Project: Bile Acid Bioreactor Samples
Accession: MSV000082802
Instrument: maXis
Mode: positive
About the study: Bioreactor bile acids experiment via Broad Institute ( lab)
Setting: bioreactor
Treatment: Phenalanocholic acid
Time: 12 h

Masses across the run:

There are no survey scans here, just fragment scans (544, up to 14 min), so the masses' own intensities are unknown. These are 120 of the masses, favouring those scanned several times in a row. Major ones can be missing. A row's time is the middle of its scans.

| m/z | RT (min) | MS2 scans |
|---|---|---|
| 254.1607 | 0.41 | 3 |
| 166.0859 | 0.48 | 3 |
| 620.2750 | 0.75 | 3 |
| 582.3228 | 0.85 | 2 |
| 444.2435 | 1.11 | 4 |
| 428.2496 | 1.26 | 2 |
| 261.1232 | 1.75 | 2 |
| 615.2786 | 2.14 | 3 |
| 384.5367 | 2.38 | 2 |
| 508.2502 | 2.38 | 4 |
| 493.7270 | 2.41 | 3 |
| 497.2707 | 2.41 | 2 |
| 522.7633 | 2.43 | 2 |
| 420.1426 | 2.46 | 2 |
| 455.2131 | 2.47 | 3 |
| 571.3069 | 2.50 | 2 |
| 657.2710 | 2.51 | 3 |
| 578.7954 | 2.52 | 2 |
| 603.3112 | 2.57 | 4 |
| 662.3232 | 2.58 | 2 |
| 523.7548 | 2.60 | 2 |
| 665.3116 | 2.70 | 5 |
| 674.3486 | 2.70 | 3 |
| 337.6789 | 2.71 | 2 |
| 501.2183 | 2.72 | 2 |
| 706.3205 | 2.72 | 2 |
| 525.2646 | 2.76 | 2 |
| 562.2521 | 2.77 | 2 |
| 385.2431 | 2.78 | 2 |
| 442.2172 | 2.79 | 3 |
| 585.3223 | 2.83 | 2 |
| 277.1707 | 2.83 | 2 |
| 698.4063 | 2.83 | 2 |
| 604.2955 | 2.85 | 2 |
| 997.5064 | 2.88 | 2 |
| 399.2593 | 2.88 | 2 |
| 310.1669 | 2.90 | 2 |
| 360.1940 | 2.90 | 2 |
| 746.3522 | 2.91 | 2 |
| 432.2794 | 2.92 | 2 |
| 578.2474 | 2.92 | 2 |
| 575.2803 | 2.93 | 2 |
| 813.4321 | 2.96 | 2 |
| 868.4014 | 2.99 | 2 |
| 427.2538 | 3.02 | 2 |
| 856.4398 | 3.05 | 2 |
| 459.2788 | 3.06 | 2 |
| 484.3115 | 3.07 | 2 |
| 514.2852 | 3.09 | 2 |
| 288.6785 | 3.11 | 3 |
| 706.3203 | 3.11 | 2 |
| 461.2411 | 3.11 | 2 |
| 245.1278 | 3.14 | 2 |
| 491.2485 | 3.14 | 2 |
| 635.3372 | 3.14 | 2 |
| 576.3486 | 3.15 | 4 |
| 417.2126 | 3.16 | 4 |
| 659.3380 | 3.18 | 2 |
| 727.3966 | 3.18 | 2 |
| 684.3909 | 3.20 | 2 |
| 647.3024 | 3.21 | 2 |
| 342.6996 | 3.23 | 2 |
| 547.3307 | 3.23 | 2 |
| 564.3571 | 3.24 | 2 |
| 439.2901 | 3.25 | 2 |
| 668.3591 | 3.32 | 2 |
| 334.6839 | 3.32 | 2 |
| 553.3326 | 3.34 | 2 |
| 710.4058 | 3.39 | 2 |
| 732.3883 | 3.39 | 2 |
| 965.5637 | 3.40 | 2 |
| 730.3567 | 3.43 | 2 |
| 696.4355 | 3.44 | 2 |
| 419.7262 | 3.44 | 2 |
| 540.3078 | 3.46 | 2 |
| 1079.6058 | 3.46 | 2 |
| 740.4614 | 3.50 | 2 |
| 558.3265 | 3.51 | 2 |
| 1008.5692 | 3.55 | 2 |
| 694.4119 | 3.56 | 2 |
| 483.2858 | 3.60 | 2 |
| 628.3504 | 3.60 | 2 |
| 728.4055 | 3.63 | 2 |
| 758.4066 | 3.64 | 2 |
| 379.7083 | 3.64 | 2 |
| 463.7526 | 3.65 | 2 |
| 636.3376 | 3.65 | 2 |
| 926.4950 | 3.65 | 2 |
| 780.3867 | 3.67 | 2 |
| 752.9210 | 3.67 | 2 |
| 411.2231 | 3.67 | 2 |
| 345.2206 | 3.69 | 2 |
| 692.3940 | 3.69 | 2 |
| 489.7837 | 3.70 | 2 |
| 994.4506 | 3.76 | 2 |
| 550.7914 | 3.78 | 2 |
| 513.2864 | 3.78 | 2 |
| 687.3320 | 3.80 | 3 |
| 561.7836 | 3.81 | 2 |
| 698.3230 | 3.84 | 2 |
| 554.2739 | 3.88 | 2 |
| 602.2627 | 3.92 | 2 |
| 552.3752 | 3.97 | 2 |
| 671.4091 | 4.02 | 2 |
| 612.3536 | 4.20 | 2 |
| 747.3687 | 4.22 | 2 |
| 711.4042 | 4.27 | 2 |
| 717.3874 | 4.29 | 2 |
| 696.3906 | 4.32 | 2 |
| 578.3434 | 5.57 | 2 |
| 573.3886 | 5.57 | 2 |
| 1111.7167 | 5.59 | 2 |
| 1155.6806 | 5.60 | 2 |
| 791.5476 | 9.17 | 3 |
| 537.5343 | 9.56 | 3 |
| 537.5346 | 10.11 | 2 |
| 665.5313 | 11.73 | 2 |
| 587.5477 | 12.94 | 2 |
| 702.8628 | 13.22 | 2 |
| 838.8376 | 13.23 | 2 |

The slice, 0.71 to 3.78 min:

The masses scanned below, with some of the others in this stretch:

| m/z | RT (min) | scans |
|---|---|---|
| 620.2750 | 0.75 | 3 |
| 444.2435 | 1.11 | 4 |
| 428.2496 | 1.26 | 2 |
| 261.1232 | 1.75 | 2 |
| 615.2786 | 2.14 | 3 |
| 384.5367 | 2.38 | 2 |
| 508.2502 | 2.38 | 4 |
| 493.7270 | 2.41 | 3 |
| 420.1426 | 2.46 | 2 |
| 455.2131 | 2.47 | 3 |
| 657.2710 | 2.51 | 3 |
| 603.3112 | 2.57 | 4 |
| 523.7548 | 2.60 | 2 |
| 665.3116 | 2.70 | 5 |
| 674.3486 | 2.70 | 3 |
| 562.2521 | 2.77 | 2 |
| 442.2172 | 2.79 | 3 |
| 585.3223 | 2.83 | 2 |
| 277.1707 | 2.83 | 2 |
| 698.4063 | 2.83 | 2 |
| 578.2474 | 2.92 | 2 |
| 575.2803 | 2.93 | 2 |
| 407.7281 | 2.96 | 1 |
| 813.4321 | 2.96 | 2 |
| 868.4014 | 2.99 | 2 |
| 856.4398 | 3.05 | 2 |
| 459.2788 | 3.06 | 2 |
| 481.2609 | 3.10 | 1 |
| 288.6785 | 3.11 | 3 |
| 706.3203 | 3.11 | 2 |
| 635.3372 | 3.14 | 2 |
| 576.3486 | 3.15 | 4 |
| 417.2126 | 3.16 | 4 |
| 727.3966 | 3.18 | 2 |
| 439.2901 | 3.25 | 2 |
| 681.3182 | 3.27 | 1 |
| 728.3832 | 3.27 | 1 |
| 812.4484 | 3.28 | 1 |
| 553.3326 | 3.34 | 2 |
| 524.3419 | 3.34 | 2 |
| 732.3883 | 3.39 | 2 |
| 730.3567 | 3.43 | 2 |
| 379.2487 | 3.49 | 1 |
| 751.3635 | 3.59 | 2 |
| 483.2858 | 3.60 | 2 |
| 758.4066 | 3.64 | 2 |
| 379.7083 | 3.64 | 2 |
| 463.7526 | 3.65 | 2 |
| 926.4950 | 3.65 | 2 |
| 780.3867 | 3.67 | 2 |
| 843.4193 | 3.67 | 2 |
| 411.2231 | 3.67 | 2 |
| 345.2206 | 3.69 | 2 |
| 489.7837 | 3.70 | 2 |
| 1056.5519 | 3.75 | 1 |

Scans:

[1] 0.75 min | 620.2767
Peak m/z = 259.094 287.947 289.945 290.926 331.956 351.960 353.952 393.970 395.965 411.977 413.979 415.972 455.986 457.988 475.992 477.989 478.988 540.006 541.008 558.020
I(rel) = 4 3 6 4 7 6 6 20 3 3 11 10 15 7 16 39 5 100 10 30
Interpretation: Ion formula probably C25H42N5O13+. A better scan would help confirm this. Much of the strong signal is not assigned to this ion.

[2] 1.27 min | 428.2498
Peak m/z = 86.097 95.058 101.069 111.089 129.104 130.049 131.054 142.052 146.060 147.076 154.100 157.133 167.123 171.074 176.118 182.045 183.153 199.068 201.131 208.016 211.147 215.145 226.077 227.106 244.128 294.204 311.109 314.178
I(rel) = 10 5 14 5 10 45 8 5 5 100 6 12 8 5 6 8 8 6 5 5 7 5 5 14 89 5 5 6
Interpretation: Ion C19H34N5O6+, likely [M+H]+ of C19H33N5O6; structure open. (p = 0.93). Likely class: Polypeptides. A better scan would help confirm this.
Chance of each structure for C19H33N5O6 [M+H]+:
0.12 CCC(C)C(NC(=O)C(C)N)C(=O)N1CCCC1C(=O)NC(CCC(N)=O)C(=O)O (in silico)
0.08 CC(C)CC(NC(=O)C(C)N)C(=O)N1CCCC1C(=O)NC(CCC(N)=O)C(=O)O (in silico)
0.80 something else
Fragment ions:
86.097: C5H12N+
95.058: C5H7N2+
129.104: C6H13N2O+
130.049: C5H8NO3+
146.060: C9H8NO+
147.076: C5H11N2O3+
157.133: C8H17N2O+
176.118: C10H14N3+
211.147: C16H19+
215.145: C15H19O+
227.106: C15H15O2+

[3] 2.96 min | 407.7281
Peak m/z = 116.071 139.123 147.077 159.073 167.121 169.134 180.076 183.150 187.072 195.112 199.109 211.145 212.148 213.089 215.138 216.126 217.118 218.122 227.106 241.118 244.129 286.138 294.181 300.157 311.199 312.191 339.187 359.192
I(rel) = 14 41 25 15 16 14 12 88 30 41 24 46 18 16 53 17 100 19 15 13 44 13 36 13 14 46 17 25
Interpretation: By mass alone: 116.071 C5H10NO2+.

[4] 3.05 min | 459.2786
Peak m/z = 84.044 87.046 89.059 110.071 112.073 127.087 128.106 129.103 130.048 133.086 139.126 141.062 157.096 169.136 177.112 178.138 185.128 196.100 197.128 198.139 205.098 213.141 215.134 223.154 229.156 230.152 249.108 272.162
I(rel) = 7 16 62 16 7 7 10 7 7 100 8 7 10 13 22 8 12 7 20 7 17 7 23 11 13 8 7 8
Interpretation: [M+H]+ of C20H42O11, probably decaethylene glycol, OCCOCCOCCOCCOCCOCCOCCOCCOCCOCCO. A better scan would help confirm this. (p = 0.78).
Chance of each structure for C20H42O11 [M+H]+:
0.78 decaethylene glycol, OCCOCCOCCOCCOCCOCCOCCOCCOCCOCCO
0.22 something else
Fragment ions:
87.046: C4H7O2+
89.059: C4H9O2+ from *CCOCCO
133.086: C6H13O3+ from *CCOCCOCCO
177.112: C8H17O4+ from *CCOCCOCCOCCO
223.154: C10H23O5+ from *CCOCCOCCOCCOCCO

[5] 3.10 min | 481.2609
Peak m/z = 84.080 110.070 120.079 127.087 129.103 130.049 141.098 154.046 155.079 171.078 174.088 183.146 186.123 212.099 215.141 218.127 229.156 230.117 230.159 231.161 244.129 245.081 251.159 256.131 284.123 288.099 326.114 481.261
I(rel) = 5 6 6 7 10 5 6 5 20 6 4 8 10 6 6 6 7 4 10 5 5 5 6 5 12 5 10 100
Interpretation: Comes out with scan 4, and together they fit one molecule, C20H42O11, as [M+H]+ there and [M+Na]+ here. Going by this scan only: By mass alone: 84.080 C5H10N+. Commonly read as 84.080 (lysine or pipecolate immonium), though other structures fit.

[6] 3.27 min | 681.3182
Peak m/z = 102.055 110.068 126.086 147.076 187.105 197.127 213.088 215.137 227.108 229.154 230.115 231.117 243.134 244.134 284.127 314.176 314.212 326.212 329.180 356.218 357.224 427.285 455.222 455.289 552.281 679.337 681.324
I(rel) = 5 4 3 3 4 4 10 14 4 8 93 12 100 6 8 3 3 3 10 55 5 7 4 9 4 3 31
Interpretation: Ion formula probably C32H46N6NaO9+. Another ion of the same compound would help confirm this. (p = 0.66).
Fragment ions:
102.055: C4H8NO2+
681.324: C32H46N6NaO9+ (precursor)

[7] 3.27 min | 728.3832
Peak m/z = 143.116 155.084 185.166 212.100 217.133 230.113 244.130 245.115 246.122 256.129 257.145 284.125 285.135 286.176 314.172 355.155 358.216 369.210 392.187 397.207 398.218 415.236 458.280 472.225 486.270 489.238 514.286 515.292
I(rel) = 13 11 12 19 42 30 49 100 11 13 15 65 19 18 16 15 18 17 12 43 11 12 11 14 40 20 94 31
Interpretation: Ion formula probably C32H54N7O12+. (p = 0.56).
Fragment ions:
155.084: C12H11+
185.166: C10H21N2O+
217.133: C13H17N2O+
257.145: C7H21N4O6+

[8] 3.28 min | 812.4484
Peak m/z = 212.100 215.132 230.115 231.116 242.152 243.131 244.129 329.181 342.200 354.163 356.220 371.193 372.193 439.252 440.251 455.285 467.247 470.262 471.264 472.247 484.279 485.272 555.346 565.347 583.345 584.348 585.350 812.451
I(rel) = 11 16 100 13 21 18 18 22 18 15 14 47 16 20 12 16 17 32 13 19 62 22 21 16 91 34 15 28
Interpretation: Ion C36H62N9O12+, likely [M+H]+ of C36H61N9O12; structure open. (p = 0.71)

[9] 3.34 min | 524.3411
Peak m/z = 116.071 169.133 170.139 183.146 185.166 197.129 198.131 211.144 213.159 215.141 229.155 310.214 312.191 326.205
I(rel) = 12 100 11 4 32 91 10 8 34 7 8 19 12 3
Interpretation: [M+H]+ of C26H45N5O6; a weak lead is CC(C)CC(NC(=O)C(N)C(C)C)C(=O)N1CCCC1C(=O)NC(C(=O)N1CCCC1C(=O)O)C(C)C or something close to it. (p = 0.52). Likely class: Polypeptides. A better scan would help confirm this.
Chance of each structure for C26H45N5O6 [M+H]+:
0.40 CC(C)CC(NC(=O)C(N)C(C)C)C(=O)N1CCCC1C(=O)NC(C(=O)N1CCCC1C(=O)O)C(C)C
0.04 CCC(C)C(NC(=O)C(N)C(C)C)C(=O)N1CCCC1C(=O)NC(C(=O)N1CCCC1C(=O)O)C(C)C (in silico)
0.56 something else
Fragment ions:
116.071: C5H10NO2+
169.133: C9H17N2O+
185.166: C10H21N2O+
197.129: C10H17N2O2+
211.144: C11H19N2O2+
213.159: C11H21N2O2+
229.155: C11H21N2O3+
310.214: C16H28N3O3+
312.191: C15H26N3O4+

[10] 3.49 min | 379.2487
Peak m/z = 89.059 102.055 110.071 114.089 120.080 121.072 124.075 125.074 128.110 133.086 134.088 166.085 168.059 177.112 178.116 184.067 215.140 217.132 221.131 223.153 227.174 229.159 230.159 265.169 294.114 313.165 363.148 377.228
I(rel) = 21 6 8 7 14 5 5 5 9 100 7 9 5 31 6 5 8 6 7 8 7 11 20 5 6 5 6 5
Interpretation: By mass alone: 102.055 C4H8NO2+, 89.059 C4H9O2+. Commonly read as 89.059 (polyethylene glycol unit), though other structures fit.

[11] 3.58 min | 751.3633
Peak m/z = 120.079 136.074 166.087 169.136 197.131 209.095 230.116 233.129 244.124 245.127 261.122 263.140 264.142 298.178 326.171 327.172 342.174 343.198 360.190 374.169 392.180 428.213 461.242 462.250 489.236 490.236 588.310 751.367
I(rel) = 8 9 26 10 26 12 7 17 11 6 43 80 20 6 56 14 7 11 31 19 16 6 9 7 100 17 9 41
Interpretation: [M+H]+ of C38H50N6O10; probably CC(C)C(NC(=O)C1CCCN1C(=O)C(N)Cc1ccc(O)cc1)C(=O)NC(CCC(=O)O)C(=O)N1CCCC1C(=O)NC(Cc1ccccc1)C(=O)O or a near isomer. (p = 0.76). Likely class: Carboxylic acids and derivatives.
Fragment ions:
166.087: C9H12NO2+
233.129: C13H17N2O2+
244.124: C5H18N5O6+
245.127: C14H17N2O2+
751.367: C38H51N6O10+ (precursor)

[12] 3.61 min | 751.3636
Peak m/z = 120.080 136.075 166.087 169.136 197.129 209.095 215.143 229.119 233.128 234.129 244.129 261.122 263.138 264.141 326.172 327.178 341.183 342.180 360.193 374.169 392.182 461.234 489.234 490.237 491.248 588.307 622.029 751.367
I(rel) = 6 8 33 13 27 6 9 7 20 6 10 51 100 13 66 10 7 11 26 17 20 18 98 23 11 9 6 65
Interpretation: [M+H]+ of C38H50N6O10; probably CC(C)C(NC(=O)C1CCCN1C(=O)C(N)Cc1ccc(O)cc1)C(=O)NC(CCC(=O)O)C(=O)N1CCCC1C(=O)NC(Cc1ccccc1)C(=O)O or a near isomer. (p = 0.77). Likely class: Carboxylic acids and derivatives.
Fragment ions:
120.080: C8H10N+
136.075: C8H10NO+
166.087: C9H12NO2+
197.129: C10H17N2O2+
209.095: C15H13O+
215.143: C15H19O+
233.128: C13H17N2O2+
244.129: C10H18N3O4+
263.138: C14H19N2O3+
751.367: C38H51N6O10+ (precursor)

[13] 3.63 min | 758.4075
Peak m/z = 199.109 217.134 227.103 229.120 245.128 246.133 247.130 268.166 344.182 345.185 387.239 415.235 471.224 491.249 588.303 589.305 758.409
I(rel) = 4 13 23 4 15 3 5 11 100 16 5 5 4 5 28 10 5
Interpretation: Ion C37H56N7O10+, likely [M+H]+ of C37H55N7O10; structure open. (p = 0.88). Likely class: Carboxylic acids and derivatives.
Chance of each structure for C37H55N7O10 [M+H]+:
0.22 CC(NC(=O)C(N)C(C)C)C(=O)N1CCCC1C(=O)NC(Cc1ccccc1)C(=O)N1CCCC1C(=O)NC(CCC(=O)O)C(=O)NC(C(=O)O)C(C)C (in silico)
0.78 something else
Fragment ions:
199.109: C9H15N2O3+
217.134: C13H17N2O+
245.128: C14H17N2O2+
268.166: C13H22N3O3+
758.409: C37H56N7O10+ (precursor)

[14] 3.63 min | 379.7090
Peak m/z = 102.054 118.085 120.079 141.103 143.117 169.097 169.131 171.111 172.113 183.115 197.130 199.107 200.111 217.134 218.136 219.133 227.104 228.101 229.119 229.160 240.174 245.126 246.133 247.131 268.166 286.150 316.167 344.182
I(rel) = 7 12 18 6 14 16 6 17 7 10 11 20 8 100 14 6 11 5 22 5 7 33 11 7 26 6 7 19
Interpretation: By mass alone: 118.085 C5H12NO2+, 102.054 C4H8NO2+.

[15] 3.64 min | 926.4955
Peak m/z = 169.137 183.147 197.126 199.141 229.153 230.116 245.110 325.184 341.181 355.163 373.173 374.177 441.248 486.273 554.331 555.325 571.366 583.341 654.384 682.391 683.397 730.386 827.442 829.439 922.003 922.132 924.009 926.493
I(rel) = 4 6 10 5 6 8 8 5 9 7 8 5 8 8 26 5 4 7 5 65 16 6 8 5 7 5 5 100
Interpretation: Ion C45H68N9O12+, likely [M+H]+ of C45H67N9O12; structure open. A better scan would help confirm this. (p = 0.73)

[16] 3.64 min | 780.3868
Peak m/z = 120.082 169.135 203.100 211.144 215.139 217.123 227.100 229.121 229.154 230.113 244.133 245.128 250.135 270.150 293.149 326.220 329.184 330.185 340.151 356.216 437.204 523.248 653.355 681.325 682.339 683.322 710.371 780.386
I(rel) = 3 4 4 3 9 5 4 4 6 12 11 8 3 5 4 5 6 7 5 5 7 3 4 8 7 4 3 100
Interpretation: Comes out with scan 13, and together they fit one molecule, C37H55N7O10, as [M+H]+ there and [M+Na]+ here. That would make the ion C37H55N7NaO10+.
Fragment ions:
120.082: C8H10N+
169.135: C9H17N2O+
217.123: C14H17O2+
250.135: C16H16N3+
780.386: C37H55N7NaO10+ (precursor)

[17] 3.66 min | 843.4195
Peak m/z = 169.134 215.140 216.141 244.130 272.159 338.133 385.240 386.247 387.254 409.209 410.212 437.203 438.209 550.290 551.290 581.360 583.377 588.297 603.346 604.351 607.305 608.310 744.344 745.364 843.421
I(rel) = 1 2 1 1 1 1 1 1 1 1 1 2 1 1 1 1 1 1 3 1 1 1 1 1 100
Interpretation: Ion C38H60N8NaO12+, likely [M+Na]+ of C38H60N8O12; structure open. Another ion of the same compound would help confirm this. (p = 0.87).
Fragment ions:
169.134: C9H17N2O+
843.421: C38H60N8NaO12+ (precursor)

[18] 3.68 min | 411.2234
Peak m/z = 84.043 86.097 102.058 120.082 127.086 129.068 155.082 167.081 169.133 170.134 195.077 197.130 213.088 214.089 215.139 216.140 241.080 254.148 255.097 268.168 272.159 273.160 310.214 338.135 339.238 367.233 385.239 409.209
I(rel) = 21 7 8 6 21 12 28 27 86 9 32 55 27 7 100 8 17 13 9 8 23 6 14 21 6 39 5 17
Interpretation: Candidate ion formulas, none certain: C19H31N4O6+, score 0.08. Losses from the precursor: CO2 to 367.233. By mass alone: 86.097 C5H12N+.

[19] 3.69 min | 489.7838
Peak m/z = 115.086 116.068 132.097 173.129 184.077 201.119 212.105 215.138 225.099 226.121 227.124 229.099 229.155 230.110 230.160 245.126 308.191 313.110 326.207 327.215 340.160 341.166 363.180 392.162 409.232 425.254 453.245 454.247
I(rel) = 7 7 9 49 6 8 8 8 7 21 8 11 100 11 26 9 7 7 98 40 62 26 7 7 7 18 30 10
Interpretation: By mass alone: 115.086 C5H11N2O+.

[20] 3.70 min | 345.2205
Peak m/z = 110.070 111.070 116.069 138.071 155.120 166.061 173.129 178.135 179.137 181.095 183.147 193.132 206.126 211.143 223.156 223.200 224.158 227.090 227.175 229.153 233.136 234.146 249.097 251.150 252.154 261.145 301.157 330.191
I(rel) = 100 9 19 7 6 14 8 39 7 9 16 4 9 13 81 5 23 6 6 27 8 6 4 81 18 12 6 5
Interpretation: Likely magnesium adduct ion: MgC13H34N2O5Na+. (p = 0.51)

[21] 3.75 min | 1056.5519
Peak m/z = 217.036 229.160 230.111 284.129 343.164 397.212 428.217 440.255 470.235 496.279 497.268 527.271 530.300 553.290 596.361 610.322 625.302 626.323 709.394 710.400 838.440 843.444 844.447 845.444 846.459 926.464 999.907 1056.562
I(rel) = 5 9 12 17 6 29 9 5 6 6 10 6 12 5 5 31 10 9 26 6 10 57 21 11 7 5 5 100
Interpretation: Ion formula probably C46H78N11O17+. (p = 0.69).
Fragment ions:
229.160: C16H21O+
1056.562: C46H78N11O17+ (precursor)

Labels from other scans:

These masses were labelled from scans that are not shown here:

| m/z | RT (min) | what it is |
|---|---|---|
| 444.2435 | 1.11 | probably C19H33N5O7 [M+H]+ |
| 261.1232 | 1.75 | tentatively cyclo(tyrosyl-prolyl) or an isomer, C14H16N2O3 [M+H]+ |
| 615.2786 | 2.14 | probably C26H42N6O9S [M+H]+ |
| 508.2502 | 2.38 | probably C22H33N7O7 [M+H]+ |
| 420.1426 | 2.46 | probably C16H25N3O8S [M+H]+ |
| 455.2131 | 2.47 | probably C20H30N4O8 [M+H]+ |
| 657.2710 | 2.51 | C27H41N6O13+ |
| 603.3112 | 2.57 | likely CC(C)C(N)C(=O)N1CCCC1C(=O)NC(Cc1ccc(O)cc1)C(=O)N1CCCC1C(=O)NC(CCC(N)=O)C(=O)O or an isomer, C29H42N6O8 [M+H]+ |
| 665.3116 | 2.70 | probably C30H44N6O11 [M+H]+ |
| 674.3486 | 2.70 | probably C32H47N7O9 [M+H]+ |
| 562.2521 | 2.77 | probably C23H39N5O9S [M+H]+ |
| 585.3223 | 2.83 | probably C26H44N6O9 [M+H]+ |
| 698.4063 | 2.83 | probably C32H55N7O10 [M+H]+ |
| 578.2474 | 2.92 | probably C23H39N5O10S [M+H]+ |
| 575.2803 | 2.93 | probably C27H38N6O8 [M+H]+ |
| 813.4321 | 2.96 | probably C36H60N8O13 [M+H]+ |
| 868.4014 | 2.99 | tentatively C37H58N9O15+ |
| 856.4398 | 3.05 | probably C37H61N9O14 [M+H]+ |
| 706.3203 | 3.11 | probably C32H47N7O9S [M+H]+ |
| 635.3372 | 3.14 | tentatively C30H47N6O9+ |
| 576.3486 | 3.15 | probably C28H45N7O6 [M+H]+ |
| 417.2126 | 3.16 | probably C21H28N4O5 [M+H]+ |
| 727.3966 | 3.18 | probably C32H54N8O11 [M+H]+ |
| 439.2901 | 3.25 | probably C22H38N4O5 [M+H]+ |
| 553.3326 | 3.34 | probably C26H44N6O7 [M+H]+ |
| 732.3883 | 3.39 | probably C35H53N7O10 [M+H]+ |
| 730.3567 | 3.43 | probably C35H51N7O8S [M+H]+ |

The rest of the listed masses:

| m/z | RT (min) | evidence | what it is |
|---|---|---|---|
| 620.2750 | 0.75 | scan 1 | tentatively C25H42N5O13+ (the spectrum may be mixed) |
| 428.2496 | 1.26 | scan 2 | probably C19H33N5O6 [M+H]+ |
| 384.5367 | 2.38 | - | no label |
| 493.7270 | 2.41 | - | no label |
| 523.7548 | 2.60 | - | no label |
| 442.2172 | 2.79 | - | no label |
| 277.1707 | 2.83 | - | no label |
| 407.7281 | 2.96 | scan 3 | no label |
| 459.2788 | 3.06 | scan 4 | likely decaethylene glycol, C20H42O11 [M+H]+, usually a lab contaminant |
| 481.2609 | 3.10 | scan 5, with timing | probably [M+Na]+ of the molecule that gives 459.2788 (likely decaethylene glycol), usually a lab contaminant |
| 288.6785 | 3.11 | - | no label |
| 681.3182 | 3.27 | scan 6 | tentatively C32H46N6NaO9+ |
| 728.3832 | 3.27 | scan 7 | tentatively C32H54N7O12+ |
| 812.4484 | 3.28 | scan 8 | probably C36H61N9O12 [M+H]+ |
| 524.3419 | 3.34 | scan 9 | tentatively CC(C)CC(NC(=O)C(N)C(C)C)C(=O)N1CCCC1C(=O)NC(C(=O)N1CCCC1C(=O)O)C(C)C or an isomer, C26H45N5O6 [M+H]+ |
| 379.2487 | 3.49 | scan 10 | no label |
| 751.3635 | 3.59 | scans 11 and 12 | likely CC(C)C(NC(=O)C1CCCN1C(=O)C(N)Cc1ccc(O)cc1)C(=O)NC(CCC(=O)O)C(=O)N1CCCC1C(=O)NC(Cc1ccccc1)C(=O)O or an isomer, C38H50N6O10 [M+H]+ |
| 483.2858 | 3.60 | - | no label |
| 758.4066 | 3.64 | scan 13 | probably C37H55N7O10 [M+H]+ |
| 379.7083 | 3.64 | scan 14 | no label |
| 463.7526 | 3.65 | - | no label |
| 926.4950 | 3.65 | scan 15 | probably C45H67N9O12 [M+H]+ |
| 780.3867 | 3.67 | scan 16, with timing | probably [M+Na]+ of the molecule that gives 758.4066 (C37H55N7O10) |
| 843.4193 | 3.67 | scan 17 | probably C38H60N8O12 [M+Na]+ |
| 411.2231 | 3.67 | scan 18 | no label |
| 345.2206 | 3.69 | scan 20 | probably a magnesium adduct ion |
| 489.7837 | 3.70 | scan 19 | no label |
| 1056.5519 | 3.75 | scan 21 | tentatively C46H78N11O17+ |

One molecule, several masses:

- At 3.06 min, 2 masses probably come from one molecule, likely decaethylene glycol (C20H42O11), usually a lab contaminant: 459.2788 [M+H]+ and 481.2609 [M+Na]+.
- At 3.64 min, 2 masses probably come from one molecule, C37H55N7O10: 758.4066 [M+H]+ and 780.3867 [M+Na]+.